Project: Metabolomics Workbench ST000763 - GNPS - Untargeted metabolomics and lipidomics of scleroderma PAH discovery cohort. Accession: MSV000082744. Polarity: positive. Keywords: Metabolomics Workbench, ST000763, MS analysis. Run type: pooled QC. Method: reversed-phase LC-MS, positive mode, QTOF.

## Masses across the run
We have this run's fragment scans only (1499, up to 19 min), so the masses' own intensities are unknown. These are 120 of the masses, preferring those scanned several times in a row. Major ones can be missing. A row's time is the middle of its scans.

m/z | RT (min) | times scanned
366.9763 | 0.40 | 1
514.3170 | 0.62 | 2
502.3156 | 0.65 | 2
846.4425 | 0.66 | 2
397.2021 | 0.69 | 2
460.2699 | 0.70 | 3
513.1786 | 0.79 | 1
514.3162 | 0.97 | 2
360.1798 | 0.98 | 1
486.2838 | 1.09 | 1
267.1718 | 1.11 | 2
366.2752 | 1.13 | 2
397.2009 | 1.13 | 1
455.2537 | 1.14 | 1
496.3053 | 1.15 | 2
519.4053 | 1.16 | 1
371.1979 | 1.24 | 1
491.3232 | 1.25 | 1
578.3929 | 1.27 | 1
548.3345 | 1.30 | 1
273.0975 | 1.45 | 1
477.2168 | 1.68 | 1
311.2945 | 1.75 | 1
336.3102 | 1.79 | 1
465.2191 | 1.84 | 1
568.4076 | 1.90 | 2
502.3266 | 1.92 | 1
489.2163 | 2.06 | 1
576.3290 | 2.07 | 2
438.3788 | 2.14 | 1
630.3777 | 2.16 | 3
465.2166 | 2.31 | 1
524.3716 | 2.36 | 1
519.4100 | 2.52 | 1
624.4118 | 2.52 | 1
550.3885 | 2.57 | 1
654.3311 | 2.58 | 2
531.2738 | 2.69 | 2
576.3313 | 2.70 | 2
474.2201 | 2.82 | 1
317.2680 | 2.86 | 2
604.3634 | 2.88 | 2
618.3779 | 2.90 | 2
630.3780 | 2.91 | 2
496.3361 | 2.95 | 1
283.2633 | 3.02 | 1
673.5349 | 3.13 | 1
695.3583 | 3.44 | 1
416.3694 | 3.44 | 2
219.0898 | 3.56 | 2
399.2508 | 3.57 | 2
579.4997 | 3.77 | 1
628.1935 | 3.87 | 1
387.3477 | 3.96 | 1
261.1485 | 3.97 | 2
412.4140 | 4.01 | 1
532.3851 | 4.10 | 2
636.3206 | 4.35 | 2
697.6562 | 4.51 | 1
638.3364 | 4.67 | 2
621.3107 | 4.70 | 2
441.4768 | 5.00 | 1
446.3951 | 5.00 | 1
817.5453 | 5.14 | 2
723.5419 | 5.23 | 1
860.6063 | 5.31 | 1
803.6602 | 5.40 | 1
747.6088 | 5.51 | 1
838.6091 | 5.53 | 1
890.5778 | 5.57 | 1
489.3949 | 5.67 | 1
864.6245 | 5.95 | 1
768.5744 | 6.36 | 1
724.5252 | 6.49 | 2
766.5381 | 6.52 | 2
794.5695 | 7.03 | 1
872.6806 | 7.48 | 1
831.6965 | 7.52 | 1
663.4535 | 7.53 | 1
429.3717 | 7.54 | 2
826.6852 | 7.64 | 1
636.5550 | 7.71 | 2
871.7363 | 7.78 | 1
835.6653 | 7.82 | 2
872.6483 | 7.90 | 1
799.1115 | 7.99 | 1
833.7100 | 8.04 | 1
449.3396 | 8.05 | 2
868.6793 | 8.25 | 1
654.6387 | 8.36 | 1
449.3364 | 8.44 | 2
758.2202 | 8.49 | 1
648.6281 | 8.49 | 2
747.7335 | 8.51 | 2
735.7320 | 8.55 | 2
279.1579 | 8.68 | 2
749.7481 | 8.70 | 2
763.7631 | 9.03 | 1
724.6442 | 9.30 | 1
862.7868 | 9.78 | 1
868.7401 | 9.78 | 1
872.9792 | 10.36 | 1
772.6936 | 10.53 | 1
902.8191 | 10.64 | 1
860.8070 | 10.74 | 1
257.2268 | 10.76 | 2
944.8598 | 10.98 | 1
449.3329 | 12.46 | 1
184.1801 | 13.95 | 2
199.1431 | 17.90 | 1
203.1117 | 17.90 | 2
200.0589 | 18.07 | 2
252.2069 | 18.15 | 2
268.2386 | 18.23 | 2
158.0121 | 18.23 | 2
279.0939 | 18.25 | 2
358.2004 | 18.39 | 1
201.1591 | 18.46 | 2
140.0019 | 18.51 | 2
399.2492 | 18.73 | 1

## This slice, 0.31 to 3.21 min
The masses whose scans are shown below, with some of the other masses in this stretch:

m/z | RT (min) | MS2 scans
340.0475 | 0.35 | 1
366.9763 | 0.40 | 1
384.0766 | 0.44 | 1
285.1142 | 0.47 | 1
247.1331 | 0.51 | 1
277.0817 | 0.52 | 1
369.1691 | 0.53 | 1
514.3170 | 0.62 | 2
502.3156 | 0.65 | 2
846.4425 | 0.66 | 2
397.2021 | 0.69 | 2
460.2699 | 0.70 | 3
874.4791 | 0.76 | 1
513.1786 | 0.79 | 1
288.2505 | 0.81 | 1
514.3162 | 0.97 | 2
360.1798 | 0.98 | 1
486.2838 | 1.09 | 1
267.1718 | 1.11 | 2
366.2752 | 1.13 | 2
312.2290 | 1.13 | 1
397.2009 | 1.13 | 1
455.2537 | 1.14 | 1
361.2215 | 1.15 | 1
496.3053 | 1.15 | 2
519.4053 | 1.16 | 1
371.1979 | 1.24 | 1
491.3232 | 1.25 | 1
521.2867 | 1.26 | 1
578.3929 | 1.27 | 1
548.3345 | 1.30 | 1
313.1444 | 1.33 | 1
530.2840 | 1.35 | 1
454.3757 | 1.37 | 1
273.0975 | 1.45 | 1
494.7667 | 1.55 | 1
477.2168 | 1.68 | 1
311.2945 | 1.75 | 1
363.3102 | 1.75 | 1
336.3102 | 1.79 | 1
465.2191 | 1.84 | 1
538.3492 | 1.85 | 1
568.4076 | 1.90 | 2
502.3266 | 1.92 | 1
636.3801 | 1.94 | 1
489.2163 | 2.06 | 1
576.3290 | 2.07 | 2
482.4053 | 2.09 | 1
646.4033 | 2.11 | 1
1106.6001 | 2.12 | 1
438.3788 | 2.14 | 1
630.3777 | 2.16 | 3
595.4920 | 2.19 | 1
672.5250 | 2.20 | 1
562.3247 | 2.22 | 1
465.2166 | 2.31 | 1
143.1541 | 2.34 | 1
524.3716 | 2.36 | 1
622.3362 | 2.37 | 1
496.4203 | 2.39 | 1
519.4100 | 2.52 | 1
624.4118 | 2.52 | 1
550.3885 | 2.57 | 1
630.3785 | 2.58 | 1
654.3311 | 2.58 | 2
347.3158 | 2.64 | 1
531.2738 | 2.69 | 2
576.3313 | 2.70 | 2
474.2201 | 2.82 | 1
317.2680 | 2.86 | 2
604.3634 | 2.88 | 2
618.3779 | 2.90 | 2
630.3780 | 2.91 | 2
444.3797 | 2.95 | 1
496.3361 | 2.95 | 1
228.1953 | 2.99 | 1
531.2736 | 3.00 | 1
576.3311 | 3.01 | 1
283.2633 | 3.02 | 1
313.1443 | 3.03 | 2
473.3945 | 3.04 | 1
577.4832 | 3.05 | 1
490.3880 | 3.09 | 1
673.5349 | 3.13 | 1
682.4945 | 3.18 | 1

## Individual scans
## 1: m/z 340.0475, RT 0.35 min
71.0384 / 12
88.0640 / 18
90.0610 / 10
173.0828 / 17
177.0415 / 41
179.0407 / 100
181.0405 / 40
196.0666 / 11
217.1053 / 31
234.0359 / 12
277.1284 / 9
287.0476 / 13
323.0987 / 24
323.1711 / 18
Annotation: Unassigned.

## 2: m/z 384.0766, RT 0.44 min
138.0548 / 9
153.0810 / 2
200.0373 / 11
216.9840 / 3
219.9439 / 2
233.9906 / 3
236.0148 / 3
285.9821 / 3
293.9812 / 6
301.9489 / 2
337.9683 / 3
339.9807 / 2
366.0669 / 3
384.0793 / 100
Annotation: Mass differences fit H2O to 366.0669. Ranked ion formulas (unconfirmed): C16H18NO8S+, score 0.11.

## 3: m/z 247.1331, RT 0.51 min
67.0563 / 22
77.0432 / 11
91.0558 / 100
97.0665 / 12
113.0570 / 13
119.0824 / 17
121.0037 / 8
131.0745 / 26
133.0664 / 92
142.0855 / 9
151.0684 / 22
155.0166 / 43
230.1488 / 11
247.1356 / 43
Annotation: Ion formula probably C15H19O3+. Another ion of the same compound would help confirm this.

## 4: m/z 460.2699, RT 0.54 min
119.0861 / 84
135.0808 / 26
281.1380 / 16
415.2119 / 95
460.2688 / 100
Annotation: Ion formula probably C26H38NO6+. Estimated probability 0.59.
Fragment ions: 119.0861 C9H11+; 135.0808 C9H11O+; 281.1380 C15H21O5+; 415.2119 C24H31O6+; 460.2688 C26H38NO6+ (precursor)

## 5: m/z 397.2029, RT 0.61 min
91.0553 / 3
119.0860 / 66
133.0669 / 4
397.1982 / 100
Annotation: Composition C24H29O5+; not identified further. This scan alone may not settle the call. Estimated probability 0.96.
Fragment ions: 91.0553 C7H7+; 119.0860 C9H11+; 397.1982 C24H29O5+ (precursor)

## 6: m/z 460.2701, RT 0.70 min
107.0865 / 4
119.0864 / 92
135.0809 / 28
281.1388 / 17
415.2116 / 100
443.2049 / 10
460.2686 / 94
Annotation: Ion formula probably C26H38NO6+. Estimated probability 0.59.
Fragment ions: 107.0865 C8H11+; 119.0864 C9H11+; 135.0809 C9H11O+; 281.1388 C15H21O5+; 415.2116 C24H31O6+; 460.2686 C26H38NO6+ (precursor)

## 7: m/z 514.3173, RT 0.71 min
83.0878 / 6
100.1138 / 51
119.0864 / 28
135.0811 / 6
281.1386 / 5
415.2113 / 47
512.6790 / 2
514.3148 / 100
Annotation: Low-mass fragments fit 135.0811 C9H11O+, 119.0864 C9H11+.

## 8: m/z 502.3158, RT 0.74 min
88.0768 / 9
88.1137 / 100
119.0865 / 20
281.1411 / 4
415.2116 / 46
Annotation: Low-mass fragments fit 119.0865 C9H11+, 88.0768 C4H10NO+.

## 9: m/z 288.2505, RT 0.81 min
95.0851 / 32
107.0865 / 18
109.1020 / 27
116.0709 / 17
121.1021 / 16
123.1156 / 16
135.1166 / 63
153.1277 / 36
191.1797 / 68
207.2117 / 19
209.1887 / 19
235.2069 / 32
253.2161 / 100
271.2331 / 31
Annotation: Unassigned.

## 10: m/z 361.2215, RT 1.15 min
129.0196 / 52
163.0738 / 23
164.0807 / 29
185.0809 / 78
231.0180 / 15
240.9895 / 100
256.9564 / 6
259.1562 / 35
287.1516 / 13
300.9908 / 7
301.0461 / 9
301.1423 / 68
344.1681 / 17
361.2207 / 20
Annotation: Composition C18H33O7+; not identified further. This scan alone may not settle the call.

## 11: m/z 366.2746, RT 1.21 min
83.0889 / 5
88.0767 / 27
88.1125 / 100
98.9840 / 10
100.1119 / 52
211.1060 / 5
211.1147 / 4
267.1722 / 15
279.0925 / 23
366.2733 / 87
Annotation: Low-mass fragments fit 100.1119 C6H14N+, 88.1125 C5H14N+, 88.0767 C4H10NO+. Ranked ion formulas (unconfirmed): C20H36N3O3+, score 0.25.

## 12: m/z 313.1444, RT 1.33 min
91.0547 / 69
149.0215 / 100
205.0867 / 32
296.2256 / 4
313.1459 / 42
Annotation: Composition C19H21O4+; not identified further. Estimated probability 1.00. Class: Benzene and substituted derivatives.
Fragment ions: 91.0547 C7H7+; 205.0867 C12H13O3+; 313.1459 C19H21O4+ (precursor)

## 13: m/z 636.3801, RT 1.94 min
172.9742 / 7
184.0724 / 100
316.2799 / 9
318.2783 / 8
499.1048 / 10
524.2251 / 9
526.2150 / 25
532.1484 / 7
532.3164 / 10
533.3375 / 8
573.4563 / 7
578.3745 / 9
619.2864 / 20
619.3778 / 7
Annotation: No confident match or formula.

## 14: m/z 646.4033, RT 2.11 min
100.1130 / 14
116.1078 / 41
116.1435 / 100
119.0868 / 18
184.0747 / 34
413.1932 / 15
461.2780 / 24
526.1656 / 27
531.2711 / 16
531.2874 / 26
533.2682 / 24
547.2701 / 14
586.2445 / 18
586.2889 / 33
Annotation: Low-mass fragments fit 119.0868 C9H11+, 116.1435 C7H18N+, 116.1078 C6H14NO+, 100.1130 C6H14N+.

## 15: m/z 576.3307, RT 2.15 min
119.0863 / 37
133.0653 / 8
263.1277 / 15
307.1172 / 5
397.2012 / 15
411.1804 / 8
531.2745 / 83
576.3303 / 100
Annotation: Mass differences fit C2H7N to 531.2745. Low-mass fragments fit 119.0863 C9H11+. Ranked ion formulas (unconfirmed): C28H51NO9P+, score 0.37; C35H46NO6+, score 0.13.

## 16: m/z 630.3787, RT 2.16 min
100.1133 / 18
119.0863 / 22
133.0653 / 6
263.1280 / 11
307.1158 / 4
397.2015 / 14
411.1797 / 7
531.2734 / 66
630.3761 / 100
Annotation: Low-mass fragments fit 119.0863 C9H11+. Ranked ion formulas (unconfirmed): C32H57NO9P+, score 0.19; C39H52NO6+, score 0.16.

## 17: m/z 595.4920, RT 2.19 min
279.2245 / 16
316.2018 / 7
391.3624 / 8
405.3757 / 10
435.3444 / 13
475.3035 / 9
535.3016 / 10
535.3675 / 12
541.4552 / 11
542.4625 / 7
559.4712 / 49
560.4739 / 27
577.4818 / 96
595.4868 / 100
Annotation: Likely formula C36H66O6 ([M+H]+, ion C36H67O6+). This scan alone may not settle the call. Estimated probability 0.76.
Candidates for C36H66O6 [M+H]+, with the chance of each: CCCCCCC(O)CC=CCCCCCCC(C(=O)O)C(=CCC(O)CCCCCC)CCCCCCCC(=O)O, p=15%; CCCCCCC(O)CC=CCCCCCCC(C(=O)O)C(=CCCCCCCCCO)CCCCCCCC(=O)O, p=6%; other, p=79%
Fragment ions: 405.3757 C27H49O2+; 435.3444 C27H47O4+; 559.4712 C36H63O4+; 577.4818 C36H65O5+; 595.4868 C36H67O6+ (precursor)

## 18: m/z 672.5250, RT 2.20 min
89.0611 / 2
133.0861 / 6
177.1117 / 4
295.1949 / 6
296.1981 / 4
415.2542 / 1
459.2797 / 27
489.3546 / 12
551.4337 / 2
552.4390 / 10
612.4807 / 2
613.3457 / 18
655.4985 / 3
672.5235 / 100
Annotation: Ion formula probably C34H74NO11+. Estimated probability 0.86.
Fragment ions: 133.0861 C6H13O3+; 177.1117 C8H17O4+; 295.1949 C20H25NO+•; 296.1981 C17H28O4+•; 415.2542 C18H39O10+; 459.2797 C20H43O11+; 552.4390 C33H60O6+•; 655.4985 C34H71O11+; 672.5235 C34H74NO11+ (precursor)

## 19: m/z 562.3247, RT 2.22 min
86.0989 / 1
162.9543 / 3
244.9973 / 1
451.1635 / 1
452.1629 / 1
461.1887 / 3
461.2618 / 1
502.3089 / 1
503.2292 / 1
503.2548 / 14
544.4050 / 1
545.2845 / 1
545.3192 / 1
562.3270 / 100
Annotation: Likely formula C26H54NO7P ([M+K]+, ion C26H54KNO7P+). Estimated probability 0.79. Class: Glycerophospholipids. This scan alone may not settle the call.
Fragment ions: 244.9973 C7H11KO5P+; 461.2618 C25H43KO3P+; 502.3089 C24H50KNO5P+; 503.2548 C23H45KO7P+; 562.3270 C26H54KNO7P+ (precursor)

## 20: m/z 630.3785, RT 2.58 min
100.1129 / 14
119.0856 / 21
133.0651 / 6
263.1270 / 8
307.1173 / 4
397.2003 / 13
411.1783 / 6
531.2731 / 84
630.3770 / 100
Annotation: Low-mass fragments fit 119.0856 C9H11+, 100.1129 C6H14N+. Ranked ion formulas (unconfirmed): C32H57NO9P+, score 0.35; C39H52NO6+, score 0.18.

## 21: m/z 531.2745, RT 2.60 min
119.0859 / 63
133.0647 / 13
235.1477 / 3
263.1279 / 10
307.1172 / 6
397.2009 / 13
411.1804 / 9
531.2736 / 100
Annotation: Ion formula probably C33H39O6+. Another ion of the same compound would help confirm this. Estimated probability 0.79.
Fragment ions: 119.0859 C9H11+; 133.0647 C9H9O+; 235.1477 C18H19+; 263.1279 C15H19O4+; 307.1172 C16H19O6+; 397.2009 C24H29O5+; 411.1804 C24H27O6+; 531.2736 C33H39O6+ (precursor)

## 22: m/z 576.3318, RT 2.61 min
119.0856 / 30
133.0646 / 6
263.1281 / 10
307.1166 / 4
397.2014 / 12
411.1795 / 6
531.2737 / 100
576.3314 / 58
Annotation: Mass differences fit C2H7N to 531.2737. Low-mass fragments fit 119.0856 C9H11+. Ranked ion formulas (unconfirmed): C35H46NO6+, score 0.23; C28H51NO9P+, score 0.19.

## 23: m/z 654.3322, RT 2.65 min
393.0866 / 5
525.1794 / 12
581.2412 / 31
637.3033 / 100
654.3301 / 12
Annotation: [M+NH4]+ of C33H50O8P2; best candidate, uncertain: CC(C)(C)c1ccc(OP2(=O)OCC3(CO2)COP(=O)(Oc2ccc(C(C)(C)C)cc2C(C)(C)C)OC3)c(C(C)(C)C)c1. Estimated probability 0.63.
Candidates for C33H50O8P2 [M+NH4]+, with the chance of each: CC(C)(C)c1ccc(OP2(=O)OCC3(CO2)COP(=O)(Oc2ccc(C(C)(C)C)cc2C(C)(C)C)OC3)c(C(C)(C)C)c1, p=63%; other, p=37%
Fragment ions: 393.0866 C15H23O8P2+; 525.1794 C25H35O8P2+; 581.2412 C29H43O8P2+; 637.3033 C33H51O8P2+; 654.3301 C33H54NO8P2+ (precursor)

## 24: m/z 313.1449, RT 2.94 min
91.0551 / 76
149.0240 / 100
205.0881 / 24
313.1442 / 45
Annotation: Likely Benzyl butyl phthalate, CCCCOC(=O)c1ccccc1C(=O)OCc1ccccc1 or a close isomer (C19H20O4, [M+H]+). Estimated probability 0.81. Class: Benzene and substituted derivatives.
Candidates for C19H20O4 [M+H]+, with the chance of each: Benzyl butyl phthalate, CCCCOC(=O)c1ccccc1C(=O)OCc1ccccc1, p=45%; other, p=55%
Fragment ions: 91.0551 C7H7+; 149.0240 C8H5O3+; 313.1442 C19H21O4+ (precursor)

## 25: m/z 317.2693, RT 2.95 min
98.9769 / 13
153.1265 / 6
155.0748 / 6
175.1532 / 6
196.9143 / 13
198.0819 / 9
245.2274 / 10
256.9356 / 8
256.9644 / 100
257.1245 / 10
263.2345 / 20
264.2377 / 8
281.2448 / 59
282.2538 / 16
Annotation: Likely formula C18H36O4 ([M+H]+, ion C18H37O4+).

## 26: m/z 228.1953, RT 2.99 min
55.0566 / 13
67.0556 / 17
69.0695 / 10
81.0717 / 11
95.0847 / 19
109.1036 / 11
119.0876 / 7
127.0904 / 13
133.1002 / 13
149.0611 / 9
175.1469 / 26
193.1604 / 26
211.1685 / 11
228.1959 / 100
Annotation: Composition C13H26NO2+; not identified further. This scan alone may not settle the call.

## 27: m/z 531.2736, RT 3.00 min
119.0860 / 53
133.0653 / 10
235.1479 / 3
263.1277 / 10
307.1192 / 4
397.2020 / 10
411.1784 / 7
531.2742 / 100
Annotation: Low-mass fragments fit 119.0860 C9H11+. Ranked ion formulas (unconfirmed): C33H39O6+, score 0.49.

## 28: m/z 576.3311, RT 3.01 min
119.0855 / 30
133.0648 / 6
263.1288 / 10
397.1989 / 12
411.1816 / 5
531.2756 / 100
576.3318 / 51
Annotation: Mass differences fit C2H7N to 531.2756. Low-mass fragments fit 119.0855 C9H11+. Ranked ion formulas (unconfirmed): C35H46NO6+, score 0.25.

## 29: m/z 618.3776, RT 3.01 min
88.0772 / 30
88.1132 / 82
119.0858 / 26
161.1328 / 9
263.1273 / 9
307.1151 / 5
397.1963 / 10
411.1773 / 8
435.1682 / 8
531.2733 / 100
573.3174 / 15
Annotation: Mass differences fit C2H7N to 573.3174. Low-mass fragments fit 161.1328 C12H17+, 119.0858 C9H11+, 88.1132 C5H14N+.

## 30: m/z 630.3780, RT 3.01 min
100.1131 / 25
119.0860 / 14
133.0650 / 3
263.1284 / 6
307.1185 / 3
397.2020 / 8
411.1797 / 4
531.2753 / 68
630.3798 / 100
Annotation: Low-mass fragments fit 119.0860 C9H11+, 100.1131 C6H14N+. Ranked ion formulas (unconfirmed): C32H57NO9P+, score 0.17; C39H52NO6+, score 0.11.

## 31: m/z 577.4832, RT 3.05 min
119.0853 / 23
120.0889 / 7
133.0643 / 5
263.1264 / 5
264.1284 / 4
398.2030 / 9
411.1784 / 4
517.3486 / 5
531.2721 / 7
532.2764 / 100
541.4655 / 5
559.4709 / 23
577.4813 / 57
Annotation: Ion formula probably C36H65O5+. This scan alone may not settle the call.

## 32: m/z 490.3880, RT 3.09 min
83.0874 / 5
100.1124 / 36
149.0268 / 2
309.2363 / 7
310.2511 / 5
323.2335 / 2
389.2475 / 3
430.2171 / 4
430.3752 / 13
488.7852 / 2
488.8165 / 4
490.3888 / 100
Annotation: Likely formula C30H51NO4 ([M+H]+, ion C30H52NO4+). Estimated probability 0.83. Class: Steroids and steroid derivatives. This scan alone may not settle the call.
Fragment ions: 100.1124 C6H14N+; 490.3888 C30H52NO4+ (precursor)

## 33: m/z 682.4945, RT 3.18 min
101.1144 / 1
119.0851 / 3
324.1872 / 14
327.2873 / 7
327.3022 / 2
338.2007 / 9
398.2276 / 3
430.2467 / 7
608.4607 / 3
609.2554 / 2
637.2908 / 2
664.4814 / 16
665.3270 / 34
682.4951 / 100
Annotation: Mass differences fit H2O to 664.4814. Low-mass fragments fit 119.0851 C9H11+.

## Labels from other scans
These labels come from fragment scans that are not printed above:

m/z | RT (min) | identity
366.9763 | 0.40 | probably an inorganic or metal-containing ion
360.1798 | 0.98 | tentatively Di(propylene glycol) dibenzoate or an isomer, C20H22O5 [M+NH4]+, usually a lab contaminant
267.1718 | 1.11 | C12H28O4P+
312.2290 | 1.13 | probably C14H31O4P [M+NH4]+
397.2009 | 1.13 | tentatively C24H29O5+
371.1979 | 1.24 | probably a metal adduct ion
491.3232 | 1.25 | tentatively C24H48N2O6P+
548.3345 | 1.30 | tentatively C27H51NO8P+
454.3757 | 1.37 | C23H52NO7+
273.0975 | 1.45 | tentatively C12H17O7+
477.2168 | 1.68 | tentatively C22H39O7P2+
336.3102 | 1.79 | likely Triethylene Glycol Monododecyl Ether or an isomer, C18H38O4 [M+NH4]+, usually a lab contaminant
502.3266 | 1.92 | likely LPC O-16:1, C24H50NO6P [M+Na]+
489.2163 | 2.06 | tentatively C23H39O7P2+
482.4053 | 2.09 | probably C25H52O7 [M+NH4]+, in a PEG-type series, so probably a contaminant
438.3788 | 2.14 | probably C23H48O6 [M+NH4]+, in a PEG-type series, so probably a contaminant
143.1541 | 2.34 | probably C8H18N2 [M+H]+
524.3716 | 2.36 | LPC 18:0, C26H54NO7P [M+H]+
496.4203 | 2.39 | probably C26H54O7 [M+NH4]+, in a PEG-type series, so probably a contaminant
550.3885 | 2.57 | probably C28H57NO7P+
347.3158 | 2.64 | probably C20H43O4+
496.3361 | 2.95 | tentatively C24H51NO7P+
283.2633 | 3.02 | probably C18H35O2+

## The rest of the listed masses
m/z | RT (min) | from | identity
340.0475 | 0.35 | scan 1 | no label
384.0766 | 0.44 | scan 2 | no label
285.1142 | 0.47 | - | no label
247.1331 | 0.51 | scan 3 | tentatively C15H19O3+
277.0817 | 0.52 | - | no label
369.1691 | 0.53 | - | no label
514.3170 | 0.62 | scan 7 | no label
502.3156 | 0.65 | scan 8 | no label
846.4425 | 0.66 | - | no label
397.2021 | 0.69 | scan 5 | probably C24H29O5+
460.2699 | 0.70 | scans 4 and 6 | tentatively C26H38NO6+
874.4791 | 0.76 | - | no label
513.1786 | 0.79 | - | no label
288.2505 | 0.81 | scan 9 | no label
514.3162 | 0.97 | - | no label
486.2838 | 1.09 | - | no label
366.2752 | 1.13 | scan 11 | no label
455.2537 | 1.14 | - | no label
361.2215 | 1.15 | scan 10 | probably C18H33O7+
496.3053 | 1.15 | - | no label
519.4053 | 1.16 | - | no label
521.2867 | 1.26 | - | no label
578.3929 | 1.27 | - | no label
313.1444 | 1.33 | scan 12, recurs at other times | C19H21O4+ (perhaps background, or a peak's tail)
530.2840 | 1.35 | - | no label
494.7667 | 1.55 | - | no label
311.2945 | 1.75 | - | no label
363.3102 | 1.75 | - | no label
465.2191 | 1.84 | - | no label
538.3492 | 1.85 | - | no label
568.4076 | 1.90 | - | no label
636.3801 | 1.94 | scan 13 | no label
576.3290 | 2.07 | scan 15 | no label
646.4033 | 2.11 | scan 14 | no label
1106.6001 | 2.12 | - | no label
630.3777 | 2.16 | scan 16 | no label
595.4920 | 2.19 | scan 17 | probably C36H66O6 [M+H]+
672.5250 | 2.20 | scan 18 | tentatively C34H74NO11+
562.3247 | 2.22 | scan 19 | probably C26H54NO7P [M+K]+
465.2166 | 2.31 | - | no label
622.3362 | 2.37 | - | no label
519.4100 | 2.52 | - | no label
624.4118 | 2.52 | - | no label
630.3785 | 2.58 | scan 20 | no label
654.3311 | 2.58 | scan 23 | tentatively CC(C)(C)c1ccc(OP2(=O)OCC3(CO2)COP(=O)(Oc2ccc(C(C)(C)C)cc2C(C)(C)C)OC3)c(C(C)(C)C)c1, C33H50O8P2 [M+NH4]+, usually a lab contaminant
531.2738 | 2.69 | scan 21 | tentatively C33H39O6+
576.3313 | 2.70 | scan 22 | no label
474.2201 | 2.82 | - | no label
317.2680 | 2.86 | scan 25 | probably C18H36O4 [M+H]+
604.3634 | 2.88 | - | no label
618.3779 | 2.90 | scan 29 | no label
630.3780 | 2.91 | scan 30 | no label
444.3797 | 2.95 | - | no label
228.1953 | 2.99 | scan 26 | probably C13H26NO2+
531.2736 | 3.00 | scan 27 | no label
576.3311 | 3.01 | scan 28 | no label
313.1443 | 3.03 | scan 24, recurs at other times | likely Benzyl butyl phthalate or an isomer, C19H20O4 [M+H]+, usually a lab contaminant (perhaps background, or a peak's tail)
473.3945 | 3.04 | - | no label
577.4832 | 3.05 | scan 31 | tentatively C36H65O5+
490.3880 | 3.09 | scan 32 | probably C30H51NO4 [M+H]+
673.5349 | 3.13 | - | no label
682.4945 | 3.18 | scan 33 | no label